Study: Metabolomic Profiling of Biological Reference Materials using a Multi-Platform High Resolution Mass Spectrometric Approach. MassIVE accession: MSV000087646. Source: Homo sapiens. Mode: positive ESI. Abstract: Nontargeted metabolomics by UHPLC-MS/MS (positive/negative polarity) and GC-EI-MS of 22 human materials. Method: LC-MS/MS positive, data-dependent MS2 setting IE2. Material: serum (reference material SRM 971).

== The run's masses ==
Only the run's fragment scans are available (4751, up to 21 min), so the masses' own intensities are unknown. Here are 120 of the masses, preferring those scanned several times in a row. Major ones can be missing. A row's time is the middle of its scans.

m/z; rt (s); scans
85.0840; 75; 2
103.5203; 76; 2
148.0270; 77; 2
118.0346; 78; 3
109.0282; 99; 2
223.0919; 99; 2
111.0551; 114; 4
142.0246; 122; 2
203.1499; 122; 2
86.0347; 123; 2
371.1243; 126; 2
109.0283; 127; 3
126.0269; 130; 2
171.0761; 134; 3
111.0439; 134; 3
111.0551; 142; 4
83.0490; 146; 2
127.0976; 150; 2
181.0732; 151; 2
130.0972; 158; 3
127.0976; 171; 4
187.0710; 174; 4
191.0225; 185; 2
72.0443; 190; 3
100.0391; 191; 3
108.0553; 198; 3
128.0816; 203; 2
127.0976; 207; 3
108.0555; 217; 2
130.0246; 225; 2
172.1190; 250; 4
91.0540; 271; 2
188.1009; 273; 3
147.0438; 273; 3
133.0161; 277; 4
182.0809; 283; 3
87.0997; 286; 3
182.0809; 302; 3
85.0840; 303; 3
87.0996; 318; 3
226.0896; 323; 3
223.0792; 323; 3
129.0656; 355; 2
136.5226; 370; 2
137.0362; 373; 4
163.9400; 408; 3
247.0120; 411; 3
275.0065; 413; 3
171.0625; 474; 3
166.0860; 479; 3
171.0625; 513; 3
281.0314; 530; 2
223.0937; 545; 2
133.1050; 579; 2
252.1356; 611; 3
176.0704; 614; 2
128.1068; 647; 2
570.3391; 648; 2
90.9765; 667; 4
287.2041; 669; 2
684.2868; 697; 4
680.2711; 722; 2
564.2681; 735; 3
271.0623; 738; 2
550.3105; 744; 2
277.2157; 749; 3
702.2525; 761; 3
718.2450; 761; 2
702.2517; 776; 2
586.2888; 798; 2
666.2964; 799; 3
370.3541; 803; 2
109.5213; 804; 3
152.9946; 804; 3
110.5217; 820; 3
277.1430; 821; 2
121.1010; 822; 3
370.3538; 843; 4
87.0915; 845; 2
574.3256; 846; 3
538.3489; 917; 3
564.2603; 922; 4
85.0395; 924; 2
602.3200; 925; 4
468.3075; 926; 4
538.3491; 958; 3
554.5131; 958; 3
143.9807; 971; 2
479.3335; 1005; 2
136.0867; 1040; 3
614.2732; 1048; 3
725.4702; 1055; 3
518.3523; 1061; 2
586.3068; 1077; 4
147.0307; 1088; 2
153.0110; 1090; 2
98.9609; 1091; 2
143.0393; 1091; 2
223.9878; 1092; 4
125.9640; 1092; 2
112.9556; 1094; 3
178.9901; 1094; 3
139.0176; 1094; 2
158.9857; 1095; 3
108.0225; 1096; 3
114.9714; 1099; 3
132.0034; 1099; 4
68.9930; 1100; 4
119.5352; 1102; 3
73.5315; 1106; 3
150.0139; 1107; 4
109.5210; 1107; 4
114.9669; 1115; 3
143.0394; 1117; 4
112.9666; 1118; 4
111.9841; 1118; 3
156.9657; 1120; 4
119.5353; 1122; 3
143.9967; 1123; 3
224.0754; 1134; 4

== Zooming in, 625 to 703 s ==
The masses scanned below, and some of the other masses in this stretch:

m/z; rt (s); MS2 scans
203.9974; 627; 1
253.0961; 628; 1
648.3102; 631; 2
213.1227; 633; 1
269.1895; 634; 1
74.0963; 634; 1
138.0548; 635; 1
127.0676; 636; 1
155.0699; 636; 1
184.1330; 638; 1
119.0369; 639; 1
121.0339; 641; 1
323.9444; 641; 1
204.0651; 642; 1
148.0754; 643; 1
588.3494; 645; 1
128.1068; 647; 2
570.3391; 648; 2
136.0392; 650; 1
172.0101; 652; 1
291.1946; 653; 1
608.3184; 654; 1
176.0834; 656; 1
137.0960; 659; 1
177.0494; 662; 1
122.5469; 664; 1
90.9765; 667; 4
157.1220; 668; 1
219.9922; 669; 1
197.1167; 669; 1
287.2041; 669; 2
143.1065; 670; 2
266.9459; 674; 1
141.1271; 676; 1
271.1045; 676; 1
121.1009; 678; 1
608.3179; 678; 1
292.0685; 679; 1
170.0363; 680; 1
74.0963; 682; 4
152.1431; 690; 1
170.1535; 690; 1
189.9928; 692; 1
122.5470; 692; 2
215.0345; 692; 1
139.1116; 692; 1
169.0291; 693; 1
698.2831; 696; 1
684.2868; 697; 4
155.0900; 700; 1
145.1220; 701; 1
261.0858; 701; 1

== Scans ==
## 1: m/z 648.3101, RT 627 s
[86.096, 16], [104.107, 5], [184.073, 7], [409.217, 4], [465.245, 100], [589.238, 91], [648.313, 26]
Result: Likely formula C28H52NO12P ([M+Na]+, ion C28H52NNaO12P+).
Peak formulas, by exact mass: 86.096: C5H12N+ | 104.107: C5H14NO+ | 589.238: C25H43NaO12P+ (loss of C3H9N) | 648.313: C28H52NNaO12P+ precursor

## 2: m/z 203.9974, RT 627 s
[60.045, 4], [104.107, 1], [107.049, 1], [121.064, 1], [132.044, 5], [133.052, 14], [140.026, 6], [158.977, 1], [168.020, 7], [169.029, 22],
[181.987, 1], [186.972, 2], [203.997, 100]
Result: Ion formula C8H8Cl2NO+; adduct and structure open.
Peak formulas, by exact mass: 60.045: C2H6NO+ | 107.049: C7H7O+ (loss of CHCl2N) | 140.026: C7H7ClN+ (loss of CHClO) | 158.977: C7H5Cl2+ (loss of CH3NO) | 168.020: C8H7ClNO+ (loss of HCl) | 169.029: C8H8ClNO+• | 186.972: C8H5Cl2O+ (loss of NH3) | 203.997: C8H8Cl2NO+ precursor

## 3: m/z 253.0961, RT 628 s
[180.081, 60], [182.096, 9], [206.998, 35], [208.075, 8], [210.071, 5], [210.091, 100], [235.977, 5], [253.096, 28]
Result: [M+H]+ of C15H12N2O2; probably Carbamazepine-10,11-epoxide, NC(=O)N1c2ccccc2C2OC2c2ccccc21 or a near isomer. Class: Benzazepines.
Peak formulas, by exact mass: 180.081: C13H10N+ (loss of C2H3NO2) | 182.096: C13H12N+ (loss of C2HNO2) | 208.075: C14H10NO+ (loss of CH3NO) | 210.091: C14H12NO+ (loss of HNCO) | 253.096: C15H13N2O2+ precursor

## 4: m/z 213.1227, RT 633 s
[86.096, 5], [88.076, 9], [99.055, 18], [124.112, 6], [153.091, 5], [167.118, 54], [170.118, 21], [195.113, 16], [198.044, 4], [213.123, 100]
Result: Likely formula C10H16N2O3 ([M+H]+, ion C10H17N2O3+).
Peak formulas, by exact mass: 86.096: C5H12N+ | 88.076: C4H10NO+ | 99.055: C4H7N2O+ | 124.112: C8H14N+ (loss of C2H3NO3) | 153.091: C9H13O2+ (loss of CH4N2O) | 167.118: C9H15N2O+ (loss of CH2O2) | 170.118: C9H16NO2+ (loss of HNCO) | 195.113: C10H15N2O2+ (loss of H2O) | 213.123: C10H17N2O3+ precursor

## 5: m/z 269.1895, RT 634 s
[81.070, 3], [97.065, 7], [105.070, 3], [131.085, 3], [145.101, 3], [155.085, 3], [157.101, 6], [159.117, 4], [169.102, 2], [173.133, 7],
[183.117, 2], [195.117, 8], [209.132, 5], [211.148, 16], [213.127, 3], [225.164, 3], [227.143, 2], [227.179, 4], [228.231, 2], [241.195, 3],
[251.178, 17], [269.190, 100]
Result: Ion formula C19H25O+; adduct and structure open. Class: Steroids and steroid derivatives.
Candidates, with the chance of each: CC12CCC3C(=CC=C4C=CCCC43C)C1CCC2=O as [M+H]+, p=0.10 | CC12CCC3C(=CC=C4CC(O)CCC43C)C1CCC2=O as [M+H-H2O]+, p=0.06 | something else, p=0.84
Peak formulas, by exact mass: 81.070: C6H9+ | 97.065: C6H9O+ | 105.070: C8H9+ | 131.085: C10H11+ | 145.101: C11H13+ | 155.085: C12H11+ | 157.101: C12H13+ | 159.117: C12H15+ | 169.102: C13H13+ | 173.133: C13H17+ (loss of C6H8O) | 183.117: C14H15+ (loss of C5H10O) | 195.117: C15H15+ (loss of C4H10O) | 209.132: C16H17+ (loss of C3H8O) | 211.148: C16H19+ (loss of C3H6O) | 213.127: C15H17O+ (loss of C4H8) | 225.164: C17H21+ (loss of C2H4O) | 227.143: C16H19O+ (loss of C3H6) | 227.179: C17H23+ (loss of C2H2O) | 241.195: C18H25+ (loss of CO) | 251.178: C19H23+ (loss of H2O) | 269.190: C19H25O+ precursor

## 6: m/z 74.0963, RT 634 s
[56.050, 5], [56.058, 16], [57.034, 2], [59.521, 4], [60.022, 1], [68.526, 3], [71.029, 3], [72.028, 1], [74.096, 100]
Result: Ion formula probably C4H12N+.

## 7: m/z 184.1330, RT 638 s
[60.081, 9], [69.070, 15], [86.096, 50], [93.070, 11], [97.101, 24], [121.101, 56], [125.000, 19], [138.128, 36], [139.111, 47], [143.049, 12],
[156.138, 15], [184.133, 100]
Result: Ion formula C10H18NO2+; adduct and structure open.
Peak formulas, by exact mass: 60.081: C3H10N+ | 69.070: C5H9+ | 86.096: C5H12N+ (loss of C5H6O2) | 93.070: C7H9+ (loss of C3H9NO2) | 97.101: C7H13+ (loss of C3H5NO2) | 121.101: C9H13+ (loss of CH5NO2) | 138.128: C9H16N+ (loss of CH2O2) | 139.111: C9H15O+ (loss of CH3NO) | 156.138: C9H18NO+ (loss of CO) | 184.133: C10H18NO2+ precursor

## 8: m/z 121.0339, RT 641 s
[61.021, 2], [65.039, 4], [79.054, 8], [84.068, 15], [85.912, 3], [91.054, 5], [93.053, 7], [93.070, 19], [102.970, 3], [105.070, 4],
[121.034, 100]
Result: Ion formula probably C4H8ClN2+. The selected precursor is its M+2 isotope peak.

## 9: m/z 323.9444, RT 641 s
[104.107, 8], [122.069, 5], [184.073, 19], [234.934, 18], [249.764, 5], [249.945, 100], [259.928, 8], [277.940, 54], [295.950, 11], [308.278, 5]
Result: Likely inorganic or metal-containing ion.

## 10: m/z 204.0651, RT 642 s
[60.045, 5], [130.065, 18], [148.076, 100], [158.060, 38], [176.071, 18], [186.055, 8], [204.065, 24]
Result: Likely formula C11H9NO3 ([M+H]+, ion C11H10NO3+).
Candidates for C11H9NO3 [M+H]+, with the chance of each: Indole-3-pyrubate, O=C(O)C(=O)Cc1c[nH]c2ccccc12, p=0.18 | something else, p=0.82
Peak formulas, by exact mass: 130.065: C9H8N+ (loss of C2H2O3) | 148.076: C9H10NO+ (loss of C2O2) | 158.060: C10H8NO+ (loss of CH2O2) | 176.071: C10H10NO2+ (loss of CO) | 186.055: C11H8NO2+ (loss of H2O) | 204.065: C11H10NO3+ precursor

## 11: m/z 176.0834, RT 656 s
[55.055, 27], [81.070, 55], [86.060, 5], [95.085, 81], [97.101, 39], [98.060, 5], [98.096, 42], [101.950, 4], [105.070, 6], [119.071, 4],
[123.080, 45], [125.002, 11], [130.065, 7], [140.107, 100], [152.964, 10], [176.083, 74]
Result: Ion formula C8H15ClNO+; adduct and structure open.
Peak formulas, by exact mass: 55.055: C4H7+ | 81.070: C6H9+ (loss of C2H6ClNO) | 86.060: C4H8NO+ (loss of C4H7Cl) | 95.085: C7H11+ (loss of CH4ClNO) | 97.101: C7H13+ (loss of CH2ClNO) | 98.060: C5H8NO+ (loss of C3H7Cl) | 98.096: C6H12N+ (loss of C2H3ClO) | 140.107: C8H14NO+ (loss of HCl) | 176.083: C8H15ClNO+ precursor

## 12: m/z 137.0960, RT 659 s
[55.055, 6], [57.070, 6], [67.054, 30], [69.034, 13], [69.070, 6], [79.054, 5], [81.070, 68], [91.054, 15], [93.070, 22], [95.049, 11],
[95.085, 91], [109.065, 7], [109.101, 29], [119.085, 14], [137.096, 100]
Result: Ion formula C9H13O+; adduct and structure open.
Peak formulas, by exact mass: 55.055: C4H7+ (loss of C5H6O) | 57.070: C4H9+ (loss of C5H4O) | 67.054: C5H7+ (loss of C4H6O) | 69.034: C4H5O+ (loss of C5H8) | 69.070: C5H9+ (loss of C4H4O) | 79.054: C6H7+ (loss of C3H6O) | 81.070: C6H9+ (loss of C3H4O) | 91.054: C7H7+ (loss of C2H6O) | 93.070: C7H9+ (loss of C2H4O) | 95.049: C6H7O+ (loss of C3H6) | 95.085: C7H11+ (loss of C2H2O) | 109.065: C7H9O+ (loss of C2H4) | 109.101: C8H13+ (loss of CO) | 119.085: C9H11+ (loss of H2O) | 137.096: C9H13O+ precursor

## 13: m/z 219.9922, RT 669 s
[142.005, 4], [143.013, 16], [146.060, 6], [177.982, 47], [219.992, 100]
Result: Likely formula C8H7Cl2NO2 ([M+H]+, ion C8H8Cl2NO2+).
Candidates for C8H7Cl2NO2 [M+H]+, with the chance of each: N-(3,5-dichloro-4-hydroxyphenyl)acetamide, CC(=O)Nc1cc(Cl)c(O)c(Cl)c1, p=0.46 | N-(2,5-dichloro-4-hydroxyphenyl)acetamide, CC(=O)Nc1cc(Cl)c(O)cc1Cl, p=0.03 | something else, p=0.51
Peak formulas, by exact mass: 142.005: C6H5ClNO+ (loss of C2H3ClO) | 143.013: C6H6ClNO+• | 177.982: C6H6Cl2NO+ (loss of C2H2O) | 219.992: C8H8Cl2NO2+ precursor

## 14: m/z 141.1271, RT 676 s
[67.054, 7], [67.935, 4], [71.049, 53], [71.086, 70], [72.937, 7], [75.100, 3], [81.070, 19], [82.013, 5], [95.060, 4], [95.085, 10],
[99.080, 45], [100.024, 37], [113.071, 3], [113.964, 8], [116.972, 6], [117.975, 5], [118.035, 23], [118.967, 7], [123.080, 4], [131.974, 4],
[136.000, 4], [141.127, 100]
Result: Ion formula C9H17O+; adduct and structure open.
Peak formulas, by exact mass: 67.054: C5H7+ (loss of C4H10O) | 71.049: C4H7O+ (loss of C5H10) | 71.086: C5H11+ (loss of C4H6O) | 81.070: C6H9+ (loss of C3H8O) | 95.085: C7H11+ (loss of C2H6O) | 99.080: C6H11O+ (loss of C3H6) | 141.127: C9H17O+ precursor

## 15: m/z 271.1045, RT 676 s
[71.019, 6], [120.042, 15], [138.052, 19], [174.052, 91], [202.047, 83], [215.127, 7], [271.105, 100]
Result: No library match. Formula candidates: C13H14F3N2O+, score 0.08.

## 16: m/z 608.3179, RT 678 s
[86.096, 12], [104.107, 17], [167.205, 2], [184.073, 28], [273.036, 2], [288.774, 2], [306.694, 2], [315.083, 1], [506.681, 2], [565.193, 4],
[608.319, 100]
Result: Ion formula probably C28H51NO11P+. This ion alone may not settle the call.
Peak formulas, by exact mass: 86.096: C5H12N+ | 104.107: C5H14NO+ | 184.073: C5H15NO4P+ | 273.036: C7H14O9P+ | 315.083: C10H20O9P+ | 608.319: C28H51NO11P+ precursor

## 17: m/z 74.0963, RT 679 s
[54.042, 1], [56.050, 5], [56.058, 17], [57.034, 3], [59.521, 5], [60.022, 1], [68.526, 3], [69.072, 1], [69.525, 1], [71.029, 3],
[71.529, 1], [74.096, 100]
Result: Ion formula probably C4H12N+.

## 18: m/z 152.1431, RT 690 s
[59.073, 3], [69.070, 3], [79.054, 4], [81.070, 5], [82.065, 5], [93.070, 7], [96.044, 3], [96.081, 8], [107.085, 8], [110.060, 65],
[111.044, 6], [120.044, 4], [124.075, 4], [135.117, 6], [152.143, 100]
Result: Ion formula C10H18N+; adduct and structure open.

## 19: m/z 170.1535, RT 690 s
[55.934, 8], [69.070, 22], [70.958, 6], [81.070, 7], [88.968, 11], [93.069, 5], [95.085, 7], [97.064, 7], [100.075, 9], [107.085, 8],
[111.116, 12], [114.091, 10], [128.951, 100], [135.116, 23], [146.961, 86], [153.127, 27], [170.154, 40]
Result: Ion formula probably C10H20NO+.

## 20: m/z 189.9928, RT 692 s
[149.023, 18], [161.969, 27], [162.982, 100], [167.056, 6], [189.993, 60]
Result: Likely inorganic or metal-containing ion.

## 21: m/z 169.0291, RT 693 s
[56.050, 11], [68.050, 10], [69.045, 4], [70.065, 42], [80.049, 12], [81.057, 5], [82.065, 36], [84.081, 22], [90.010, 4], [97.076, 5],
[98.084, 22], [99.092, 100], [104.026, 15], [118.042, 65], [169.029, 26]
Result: Ion formula C5H11Cl2N2+; adduct and structure open. May be an in-source fragment.
Peak formulas, by exact mass: 56.050: C3H6N+ | 68.050: C4H6N+ | 70.065: C4H8N+ (loss of CH3Cl2N) | 82.065: C5H8N+ | 84.081: C5H10N+ (loss of HCl2N) | 90.010: C3H5ClN+ (loss of C2H6ClN) | 99.092: C5H11N2+ (loss of Cl2) | 104.026: C4H7ClN+ (loss of CH4ClN) | 118.042: C5H9ClN+ (loss of H2ClN) | 169.029: C5H11Cl2N2+ precursor

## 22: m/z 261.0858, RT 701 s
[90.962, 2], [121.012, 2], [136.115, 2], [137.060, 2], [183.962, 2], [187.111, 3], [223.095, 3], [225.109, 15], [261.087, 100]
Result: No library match. No formula scored well. Losses from the precursor: HCl to 225.109. Low-mass fragments fit 137.060 C8H9O2+.

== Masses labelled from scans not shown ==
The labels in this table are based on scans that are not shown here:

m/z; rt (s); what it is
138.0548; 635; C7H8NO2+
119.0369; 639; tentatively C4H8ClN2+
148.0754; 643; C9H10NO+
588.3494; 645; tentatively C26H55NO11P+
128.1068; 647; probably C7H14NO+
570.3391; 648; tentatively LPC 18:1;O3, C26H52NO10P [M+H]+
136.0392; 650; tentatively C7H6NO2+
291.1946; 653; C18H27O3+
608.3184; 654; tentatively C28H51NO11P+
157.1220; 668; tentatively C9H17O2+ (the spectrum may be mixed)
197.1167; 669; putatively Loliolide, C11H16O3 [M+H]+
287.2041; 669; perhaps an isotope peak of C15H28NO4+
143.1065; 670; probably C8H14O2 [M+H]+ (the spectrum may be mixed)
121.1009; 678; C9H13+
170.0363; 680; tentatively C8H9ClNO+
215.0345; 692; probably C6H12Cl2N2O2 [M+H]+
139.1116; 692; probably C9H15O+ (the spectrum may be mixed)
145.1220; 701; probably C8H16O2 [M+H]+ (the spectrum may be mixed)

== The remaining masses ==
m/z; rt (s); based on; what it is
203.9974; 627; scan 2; C8H8Cl2NO+
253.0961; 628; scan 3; likely Carbamazepine-10,11-epoxide or an isomer, C15H12N2O2 [M+H]+
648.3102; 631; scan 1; probably C28H52NO12P [M+Na]+
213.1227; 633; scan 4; probably C10H16N2O3 [M+H]+
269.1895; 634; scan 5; C19H25O+
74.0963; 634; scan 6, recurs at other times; tentatively C4H12N+ (perhaps background, or a peak's tail)
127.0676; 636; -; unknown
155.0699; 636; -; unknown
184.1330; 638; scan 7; C10H18NO2+
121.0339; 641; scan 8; perhaps an isotope peak of C4H8ClN2+
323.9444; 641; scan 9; probably an inorganic or metal-containing ion
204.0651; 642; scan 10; probably C11H9NO3 [M+H]+
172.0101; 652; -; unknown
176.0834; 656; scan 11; C8H15ClNO+
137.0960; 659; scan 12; C9H13O+
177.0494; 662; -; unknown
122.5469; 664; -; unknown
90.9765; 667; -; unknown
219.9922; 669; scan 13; probably C8H7Cl2NO2 [M+H]+
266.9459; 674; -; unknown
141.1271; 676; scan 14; C9H17O+
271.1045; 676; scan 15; unknown
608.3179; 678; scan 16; tentatively C28H51NO11P+
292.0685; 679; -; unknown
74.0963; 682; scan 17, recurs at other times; tentatively C4H12N+ (perhaps background, or a peak's tail)
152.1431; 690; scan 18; probably C10H18N+
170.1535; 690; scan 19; tentatively C10H20NO+
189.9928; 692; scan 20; probably an inorganic or metal-containing ion
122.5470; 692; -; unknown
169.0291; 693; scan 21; C5H11Cl2N2+
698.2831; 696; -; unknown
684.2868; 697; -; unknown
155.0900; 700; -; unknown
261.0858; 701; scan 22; unknown